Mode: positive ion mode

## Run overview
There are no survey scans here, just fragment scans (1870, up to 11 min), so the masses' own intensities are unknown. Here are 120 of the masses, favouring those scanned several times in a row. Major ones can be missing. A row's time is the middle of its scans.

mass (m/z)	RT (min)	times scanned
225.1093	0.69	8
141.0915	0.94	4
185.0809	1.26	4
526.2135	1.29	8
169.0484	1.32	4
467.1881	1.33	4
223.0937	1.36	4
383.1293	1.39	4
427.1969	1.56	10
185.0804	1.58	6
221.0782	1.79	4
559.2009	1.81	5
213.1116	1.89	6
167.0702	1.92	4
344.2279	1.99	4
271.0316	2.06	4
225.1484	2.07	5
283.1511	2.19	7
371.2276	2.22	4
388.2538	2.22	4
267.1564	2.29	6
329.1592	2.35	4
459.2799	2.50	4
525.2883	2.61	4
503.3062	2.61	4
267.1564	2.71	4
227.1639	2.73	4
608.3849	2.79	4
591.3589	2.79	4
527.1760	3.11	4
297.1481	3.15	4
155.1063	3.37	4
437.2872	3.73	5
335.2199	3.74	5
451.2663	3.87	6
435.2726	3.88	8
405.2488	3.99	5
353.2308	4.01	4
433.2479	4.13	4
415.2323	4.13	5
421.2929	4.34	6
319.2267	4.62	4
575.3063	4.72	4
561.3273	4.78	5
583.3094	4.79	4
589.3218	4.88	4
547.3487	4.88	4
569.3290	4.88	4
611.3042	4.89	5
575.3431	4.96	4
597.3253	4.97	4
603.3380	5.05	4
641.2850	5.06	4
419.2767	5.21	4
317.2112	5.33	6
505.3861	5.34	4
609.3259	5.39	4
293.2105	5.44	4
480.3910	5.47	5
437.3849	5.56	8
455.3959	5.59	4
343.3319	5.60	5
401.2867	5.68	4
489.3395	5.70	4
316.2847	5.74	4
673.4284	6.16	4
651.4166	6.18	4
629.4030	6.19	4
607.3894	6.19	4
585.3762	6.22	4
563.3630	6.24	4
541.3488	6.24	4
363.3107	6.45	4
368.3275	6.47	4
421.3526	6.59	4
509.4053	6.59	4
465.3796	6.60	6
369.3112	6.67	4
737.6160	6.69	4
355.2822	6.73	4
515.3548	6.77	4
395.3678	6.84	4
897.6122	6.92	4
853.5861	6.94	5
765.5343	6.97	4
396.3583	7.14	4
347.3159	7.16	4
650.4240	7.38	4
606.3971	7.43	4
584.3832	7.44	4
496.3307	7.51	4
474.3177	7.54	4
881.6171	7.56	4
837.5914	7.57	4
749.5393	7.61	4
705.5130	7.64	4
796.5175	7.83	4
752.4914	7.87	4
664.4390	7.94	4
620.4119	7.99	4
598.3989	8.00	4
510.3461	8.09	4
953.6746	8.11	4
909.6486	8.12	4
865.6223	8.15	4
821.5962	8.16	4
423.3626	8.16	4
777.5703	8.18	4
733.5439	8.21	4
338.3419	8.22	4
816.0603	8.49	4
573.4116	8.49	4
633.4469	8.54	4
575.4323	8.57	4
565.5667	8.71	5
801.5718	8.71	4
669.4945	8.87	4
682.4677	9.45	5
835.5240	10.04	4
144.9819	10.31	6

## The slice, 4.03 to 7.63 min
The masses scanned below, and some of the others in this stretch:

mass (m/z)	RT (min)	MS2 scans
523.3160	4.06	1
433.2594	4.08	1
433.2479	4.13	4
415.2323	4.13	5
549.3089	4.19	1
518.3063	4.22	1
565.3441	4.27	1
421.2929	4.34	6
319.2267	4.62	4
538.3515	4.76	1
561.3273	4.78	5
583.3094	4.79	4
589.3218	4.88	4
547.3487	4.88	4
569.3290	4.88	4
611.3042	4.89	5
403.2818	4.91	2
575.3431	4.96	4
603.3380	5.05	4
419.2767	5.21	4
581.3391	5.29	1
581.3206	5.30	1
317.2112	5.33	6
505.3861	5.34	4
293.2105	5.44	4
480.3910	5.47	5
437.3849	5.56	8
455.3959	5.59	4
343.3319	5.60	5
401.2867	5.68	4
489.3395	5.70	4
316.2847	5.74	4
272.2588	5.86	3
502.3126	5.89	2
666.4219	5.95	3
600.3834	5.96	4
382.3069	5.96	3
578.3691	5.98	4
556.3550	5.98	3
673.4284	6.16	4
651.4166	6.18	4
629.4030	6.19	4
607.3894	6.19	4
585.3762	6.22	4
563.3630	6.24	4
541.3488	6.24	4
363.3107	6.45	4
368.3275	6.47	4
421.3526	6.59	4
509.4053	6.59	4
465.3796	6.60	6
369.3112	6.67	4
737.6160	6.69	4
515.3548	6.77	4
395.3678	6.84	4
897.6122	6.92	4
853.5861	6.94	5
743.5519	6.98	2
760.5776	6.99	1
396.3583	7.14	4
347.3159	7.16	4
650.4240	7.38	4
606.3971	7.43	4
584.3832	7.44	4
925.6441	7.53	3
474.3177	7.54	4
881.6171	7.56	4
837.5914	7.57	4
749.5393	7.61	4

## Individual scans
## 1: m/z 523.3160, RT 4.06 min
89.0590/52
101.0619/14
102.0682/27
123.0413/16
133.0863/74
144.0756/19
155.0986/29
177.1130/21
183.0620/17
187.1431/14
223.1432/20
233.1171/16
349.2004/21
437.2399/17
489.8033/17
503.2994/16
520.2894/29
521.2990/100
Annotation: By mass alone: 133.0863 C6H13O3+, 89.0590 C4H9O2+. Commonly read as 133.0863 (polyethylene glycol unit), 89.0590 (polyethylene glycol unit), though other structures fit. Formula: undetermined. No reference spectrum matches.

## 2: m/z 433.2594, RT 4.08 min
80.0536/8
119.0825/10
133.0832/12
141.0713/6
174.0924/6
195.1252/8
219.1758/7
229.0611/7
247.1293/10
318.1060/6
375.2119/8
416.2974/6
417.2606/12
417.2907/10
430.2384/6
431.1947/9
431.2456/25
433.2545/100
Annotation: Formula: undetermined. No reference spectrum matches.

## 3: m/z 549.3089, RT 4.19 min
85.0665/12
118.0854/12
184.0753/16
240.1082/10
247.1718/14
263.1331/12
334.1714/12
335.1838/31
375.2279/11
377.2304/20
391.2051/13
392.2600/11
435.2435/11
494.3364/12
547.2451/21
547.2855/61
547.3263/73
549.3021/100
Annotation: By mass alone: 118.0854 C5H12NO2+. Formula: undetermined. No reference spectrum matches.

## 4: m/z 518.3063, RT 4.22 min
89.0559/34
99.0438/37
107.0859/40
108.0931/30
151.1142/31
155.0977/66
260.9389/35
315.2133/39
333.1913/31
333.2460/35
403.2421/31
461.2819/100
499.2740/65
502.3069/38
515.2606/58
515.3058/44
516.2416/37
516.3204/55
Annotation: By mass alone: 107.0859 C8H11+, 99.0438 C5H7O2+. Formula: undetermined. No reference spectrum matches.

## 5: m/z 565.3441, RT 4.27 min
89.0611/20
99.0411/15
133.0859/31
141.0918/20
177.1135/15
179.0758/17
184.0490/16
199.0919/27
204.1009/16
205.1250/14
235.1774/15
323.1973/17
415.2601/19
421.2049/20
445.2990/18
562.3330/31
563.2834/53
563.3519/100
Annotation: By mass alone: 133.0859 C6H13O3+. Commonly read as 133.0859 (polyethylene glycol unit), though other structures fit. Formula: undetermined. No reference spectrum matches.

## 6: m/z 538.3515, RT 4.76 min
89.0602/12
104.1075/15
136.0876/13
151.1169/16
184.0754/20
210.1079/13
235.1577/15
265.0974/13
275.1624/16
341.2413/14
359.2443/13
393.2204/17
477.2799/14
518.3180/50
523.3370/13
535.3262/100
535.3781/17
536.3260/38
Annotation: By mass alone: 104.1075 C5H14NO+, 89.0602 C4H9O2+. Commonly read as 104.1075 (choline), though other structures fit. Formula: undetermined. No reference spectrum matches.

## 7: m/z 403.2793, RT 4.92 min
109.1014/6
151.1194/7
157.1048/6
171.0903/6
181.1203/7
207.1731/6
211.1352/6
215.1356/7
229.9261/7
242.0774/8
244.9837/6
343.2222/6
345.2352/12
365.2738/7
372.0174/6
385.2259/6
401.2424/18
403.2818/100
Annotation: By mass alone: 109.1014 C8H13+. Formula: undetermined. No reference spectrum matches.

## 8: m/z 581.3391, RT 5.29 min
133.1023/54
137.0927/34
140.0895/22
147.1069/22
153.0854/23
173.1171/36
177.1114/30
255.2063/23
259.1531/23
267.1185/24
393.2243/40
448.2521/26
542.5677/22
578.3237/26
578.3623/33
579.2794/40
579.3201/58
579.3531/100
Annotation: By mass alone: 173.1171 C9H17O3+. Formula: undetermined. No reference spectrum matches.

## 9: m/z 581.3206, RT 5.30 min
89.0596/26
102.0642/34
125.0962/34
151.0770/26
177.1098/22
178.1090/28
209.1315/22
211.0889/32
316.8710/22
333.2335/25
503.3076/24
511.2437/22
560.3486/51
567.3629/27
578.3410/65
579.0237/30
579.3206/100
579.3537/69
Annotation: By mass alone: 125.0962 C8H13O+, 89.0596 C4H9O2+. Commonly read as 89.0596 (polyethylene glycol unit), though other structures fit. Formula: undetermined. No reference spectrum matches.

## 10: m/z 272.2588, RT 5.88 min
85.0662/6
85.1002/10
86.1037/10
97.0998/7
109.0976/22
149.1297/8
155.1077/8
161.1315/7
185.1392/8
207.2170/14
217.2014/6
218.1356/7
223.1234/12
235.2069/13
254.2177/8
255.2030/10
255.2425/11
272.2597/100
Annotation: Formula: undetermined. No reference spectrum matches.

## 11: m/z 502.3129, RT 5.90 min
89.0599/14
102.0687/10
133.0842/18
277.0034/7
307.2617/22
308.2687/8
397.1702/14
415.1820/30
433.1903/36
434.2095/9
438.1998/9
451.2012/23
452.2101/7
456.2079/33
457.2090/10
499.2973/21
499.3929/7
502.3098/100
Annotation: By mass alone: 89.0599 C4H9O2+. Commonly read as 89.0599 (polyethylene glycol unit), though other structures fit. Formula: undetermined. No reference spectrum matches.

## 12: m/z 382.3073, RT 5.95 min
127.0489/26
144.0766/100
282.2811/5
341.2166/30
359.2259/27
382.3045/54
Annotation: Best ion formula, uncertain: C21H40N3O3+. This scan alone may not settle the call. (p = 0.81).
Fragment ions: 382.3045 C21H40N3O3+ (precursor) | 144.0766 C5H10N3O2+

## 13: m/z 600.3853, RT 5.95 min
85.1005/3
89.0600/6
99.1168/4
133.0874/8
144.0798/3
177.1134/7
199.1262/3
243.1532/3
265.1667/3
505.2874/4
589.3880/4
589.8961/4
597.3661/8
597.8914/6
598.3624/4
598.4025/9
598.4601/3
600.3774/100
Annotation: By mass alone: 144.0798 C10H10N+, 99.1168 C7H15+, 89.0600 C4H9O2+, 85.1005 C6H13+. Commonly read as 89.0600 (polyethylene glycol unit), though other structures fit. Formula: undetermined. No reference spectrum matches.

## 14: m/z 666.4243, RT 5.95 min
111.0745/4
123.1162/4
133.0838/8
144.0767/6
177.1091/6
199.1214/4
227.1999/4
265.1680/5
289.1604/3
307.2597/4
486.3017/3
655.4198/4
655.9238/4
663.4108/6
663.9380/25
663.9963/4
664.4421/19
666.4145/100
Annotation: By mass alone: 144.0767 C5H10N3O2+, 123.1162 C9H15+. Formula: undetermined. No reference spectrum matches.

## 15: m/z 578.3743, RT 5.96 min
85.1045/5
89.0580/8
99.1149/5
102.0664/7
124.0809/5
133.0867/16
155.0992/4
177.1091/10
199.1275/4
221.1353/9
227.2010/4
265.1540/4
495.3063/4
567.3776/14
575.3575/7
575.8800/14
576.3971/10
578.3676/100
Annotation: Formula: undetermined. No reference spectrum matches.

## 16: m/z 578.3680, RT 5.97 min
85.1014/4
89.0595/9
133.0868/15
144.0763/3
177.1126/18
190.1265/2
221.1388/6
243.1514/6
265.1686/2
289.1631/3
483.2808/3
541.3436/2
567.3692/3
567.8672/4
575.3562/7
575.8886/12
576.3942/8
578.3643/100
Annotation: By mass alone: 144.0763 C5H10N3O2+, 89.0595 C4H9O2+, 85.1014 C6H13+. Commonly read as 89.0595 (polyethylene glycol unit), though other structures fit. Formula: undetermined. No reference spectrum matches.

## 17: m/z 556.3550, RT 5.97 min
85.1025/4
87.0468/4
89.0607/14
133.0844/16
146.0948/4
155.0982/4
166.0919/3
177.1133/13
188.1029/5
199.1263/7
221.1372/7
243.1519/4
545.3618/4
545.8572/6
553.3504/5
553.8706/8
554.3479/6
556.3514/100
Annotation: Formula: undetermined. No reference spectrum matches.

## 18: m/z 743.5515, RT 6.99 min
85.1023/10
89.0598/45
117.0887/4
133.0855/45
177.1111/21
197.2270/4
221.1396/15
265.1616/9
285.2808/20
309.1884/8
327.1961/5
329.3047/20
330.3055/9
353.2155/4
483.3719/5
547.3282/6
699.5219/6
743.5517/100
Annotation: Composition C38H79O13+; not identified further. This ion alone may not settle the call. (p = 0.92).
Fragment ions: 743.5517 C38H79O13+ (precursor) | 699.5219 C36H75O12+ (loss of C2H4O) | 353.2155 C16H33O8+ | 329.3047 C20H41O3+ | 327.1961 C21H27O3+ | 197.2270 C14H29+ | 177.1111 C8H17O4+ | 133.0855 C6H13O3+ | 89.0598 C4H9O2+

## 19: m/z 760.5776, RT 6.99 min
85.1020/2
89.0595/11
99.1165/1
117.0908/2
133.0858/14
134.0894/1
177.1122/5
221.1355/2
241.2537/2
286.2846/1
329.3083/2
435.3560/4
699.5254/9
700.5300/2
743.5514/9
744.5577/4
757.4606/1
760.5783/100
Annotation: Composition C38H82NO13+; not identified further. (p = 0.96).
Fragment ions: 760.5783 C38H82NO13+ (precursor) | 743.5514 C38H79O13+ (loss of NH3) | 699.5254 C36H75O12+ (loss of C2H7NO) | 329.3083 C23H39N+• | 177.1122 C8H17O4+ | 133.0858 C6H13O3+ | 117.0908 C6H13O2+ | 99.1165 C7H15+ | 89.0595 C4H9O2+ | 85.1020 C6H13+

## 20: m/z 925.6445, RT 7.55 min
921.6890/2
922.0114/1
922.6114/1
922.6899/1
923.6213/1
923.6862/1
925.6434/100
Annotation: Best ion formula, uncertain: C46H94NaO16+. This ion alone may not settle the call.

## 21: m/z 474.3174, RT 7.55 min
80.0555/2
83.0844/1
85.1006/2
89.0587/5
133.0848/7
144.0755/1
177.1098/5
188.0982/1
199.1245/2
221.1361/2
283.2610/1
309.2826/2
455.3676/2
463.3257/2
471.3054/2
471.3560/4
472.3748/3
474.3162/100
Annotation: By mass alone: 85.1006 C6H13+. Formula: undetermined. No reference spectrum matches.

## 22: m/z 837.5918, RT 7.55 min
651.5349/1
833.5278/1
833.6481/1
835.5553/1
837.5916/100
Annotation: Best ion formula, uncertain: C42H86NaO14+. This ion alone may not settle the call.

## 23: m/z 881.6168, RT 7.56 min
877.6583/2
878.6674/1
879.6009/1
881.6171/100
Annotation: Best ion formula, uncertain: C44H90NaO15+. This ion alone may not settle the call.

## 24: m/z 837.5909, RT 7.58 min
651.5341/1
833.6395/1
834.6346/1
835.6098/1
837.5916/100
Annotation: Best ion formula, uncertain: C42H86NaO14+. This ion alone may not settle the call.

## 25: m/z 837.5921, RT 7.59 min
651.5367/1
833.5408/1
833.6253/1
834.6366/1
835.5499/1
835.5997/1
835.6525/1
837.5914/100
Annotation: Best ion formula, uncertain: C42H86NaO14+. This ion alone may not settle the call.

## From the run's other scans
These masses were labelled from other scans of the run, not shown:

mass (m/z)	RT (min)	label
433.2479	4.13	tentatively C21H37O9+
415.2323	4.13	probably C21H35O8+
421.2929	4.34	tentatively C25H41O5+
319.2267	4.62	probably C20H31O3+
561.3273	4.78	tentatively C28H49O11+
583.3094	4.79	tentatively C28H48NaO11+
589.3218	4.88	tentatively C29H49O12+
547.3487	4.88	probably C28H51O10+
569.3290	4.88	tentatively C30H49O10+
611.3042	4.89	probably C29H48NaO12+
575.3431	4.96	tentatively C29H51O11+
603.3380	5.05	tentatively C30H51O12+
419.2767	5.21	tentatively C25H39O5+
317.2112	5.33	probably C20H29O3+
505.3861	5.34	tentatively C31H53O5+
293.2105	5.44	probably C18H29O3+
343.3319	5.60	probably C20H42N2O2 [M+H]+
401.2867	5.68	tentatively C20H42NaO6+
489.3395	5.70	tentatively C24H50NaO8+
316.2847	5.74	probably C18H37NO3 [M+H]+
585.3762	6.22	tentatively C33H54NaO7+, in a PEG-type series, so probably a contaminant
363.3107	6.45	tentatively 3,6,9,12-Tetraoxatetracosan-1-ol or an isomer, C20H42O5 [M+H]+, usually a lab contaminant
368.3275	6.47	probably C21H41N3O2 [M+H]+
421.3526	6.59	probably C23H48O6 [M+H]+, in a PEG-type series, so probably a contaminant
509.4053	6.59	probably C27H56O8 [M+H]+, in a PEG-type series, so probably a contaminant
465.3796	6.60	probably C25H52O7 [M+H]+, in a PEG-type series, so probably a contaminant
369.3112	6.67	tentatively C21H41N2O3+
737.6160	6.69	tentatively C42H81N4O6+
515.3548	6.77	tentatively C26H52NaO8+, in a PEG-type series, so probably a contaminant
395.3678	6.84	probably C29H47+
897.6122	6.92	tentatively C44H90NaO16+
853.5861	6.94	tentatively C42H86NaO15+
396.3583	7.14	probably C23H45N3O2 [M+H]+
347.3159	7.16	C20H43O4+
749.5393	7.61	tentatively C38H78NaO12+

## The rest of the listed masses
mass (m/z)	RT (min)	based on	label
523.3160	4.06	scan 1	unknown
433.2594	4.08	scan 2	unknown
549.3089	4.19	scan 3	unknown
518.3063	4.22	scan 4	unknown
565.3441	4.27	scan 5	unknown
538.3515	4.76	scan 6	unknown
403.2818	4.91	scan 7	unknown
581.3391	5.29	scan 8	unknown
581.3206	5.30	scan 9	unknown
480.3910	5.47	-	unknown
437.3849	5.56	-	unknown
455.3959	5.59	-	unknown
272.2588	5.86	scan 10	unknown
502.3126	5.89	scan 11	unknown
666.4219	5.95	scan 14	unknown
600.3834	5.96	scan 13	unknown
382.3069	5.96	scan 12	tentatively C21H40N3O3+
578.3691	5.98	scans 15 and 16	unknown
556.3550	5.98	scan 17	unknown
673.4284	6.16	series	probably an ethoxylated polymer, one of a series with steps of C2H4O
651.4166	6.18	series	probably an ethoxylated polymer, one of a series with steps of C2H4O
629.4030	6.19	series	probably an ethoxylated polymer, one of a series with steps of C2H4O
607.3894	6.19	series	probably an ethoxylated polymer, one of a series with steps of C2H4O
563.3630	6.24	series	probably an ethoxylated polymer, one of a series with steps of C2H4O
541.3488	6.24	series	probably an ethoxylated polymer, one of a series with steps of C2H4O
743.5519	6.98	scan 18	probably C38H79O13+, in a PEG-type series, so probably a contaminant
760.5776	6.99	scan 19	C38H82NO13+
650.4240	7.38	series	probably an ethoxylated polymer, one of a series with steps of C2H4O
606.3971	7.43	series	probably an ethoxylated polymer, one of a series with steps of C2H4O
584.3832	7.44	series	probably an ethoxylated polymer, one of a series with steps of C2H4O
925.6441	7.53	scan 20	tentatively C46H94NaO16+
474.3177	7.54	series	probably an ethoxylated polymer, one of a series with steps of C2H4O
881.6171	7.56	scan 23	tentatively C44H90NaO15+
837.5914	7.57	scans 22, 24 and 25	tentatively C42H86NaO14+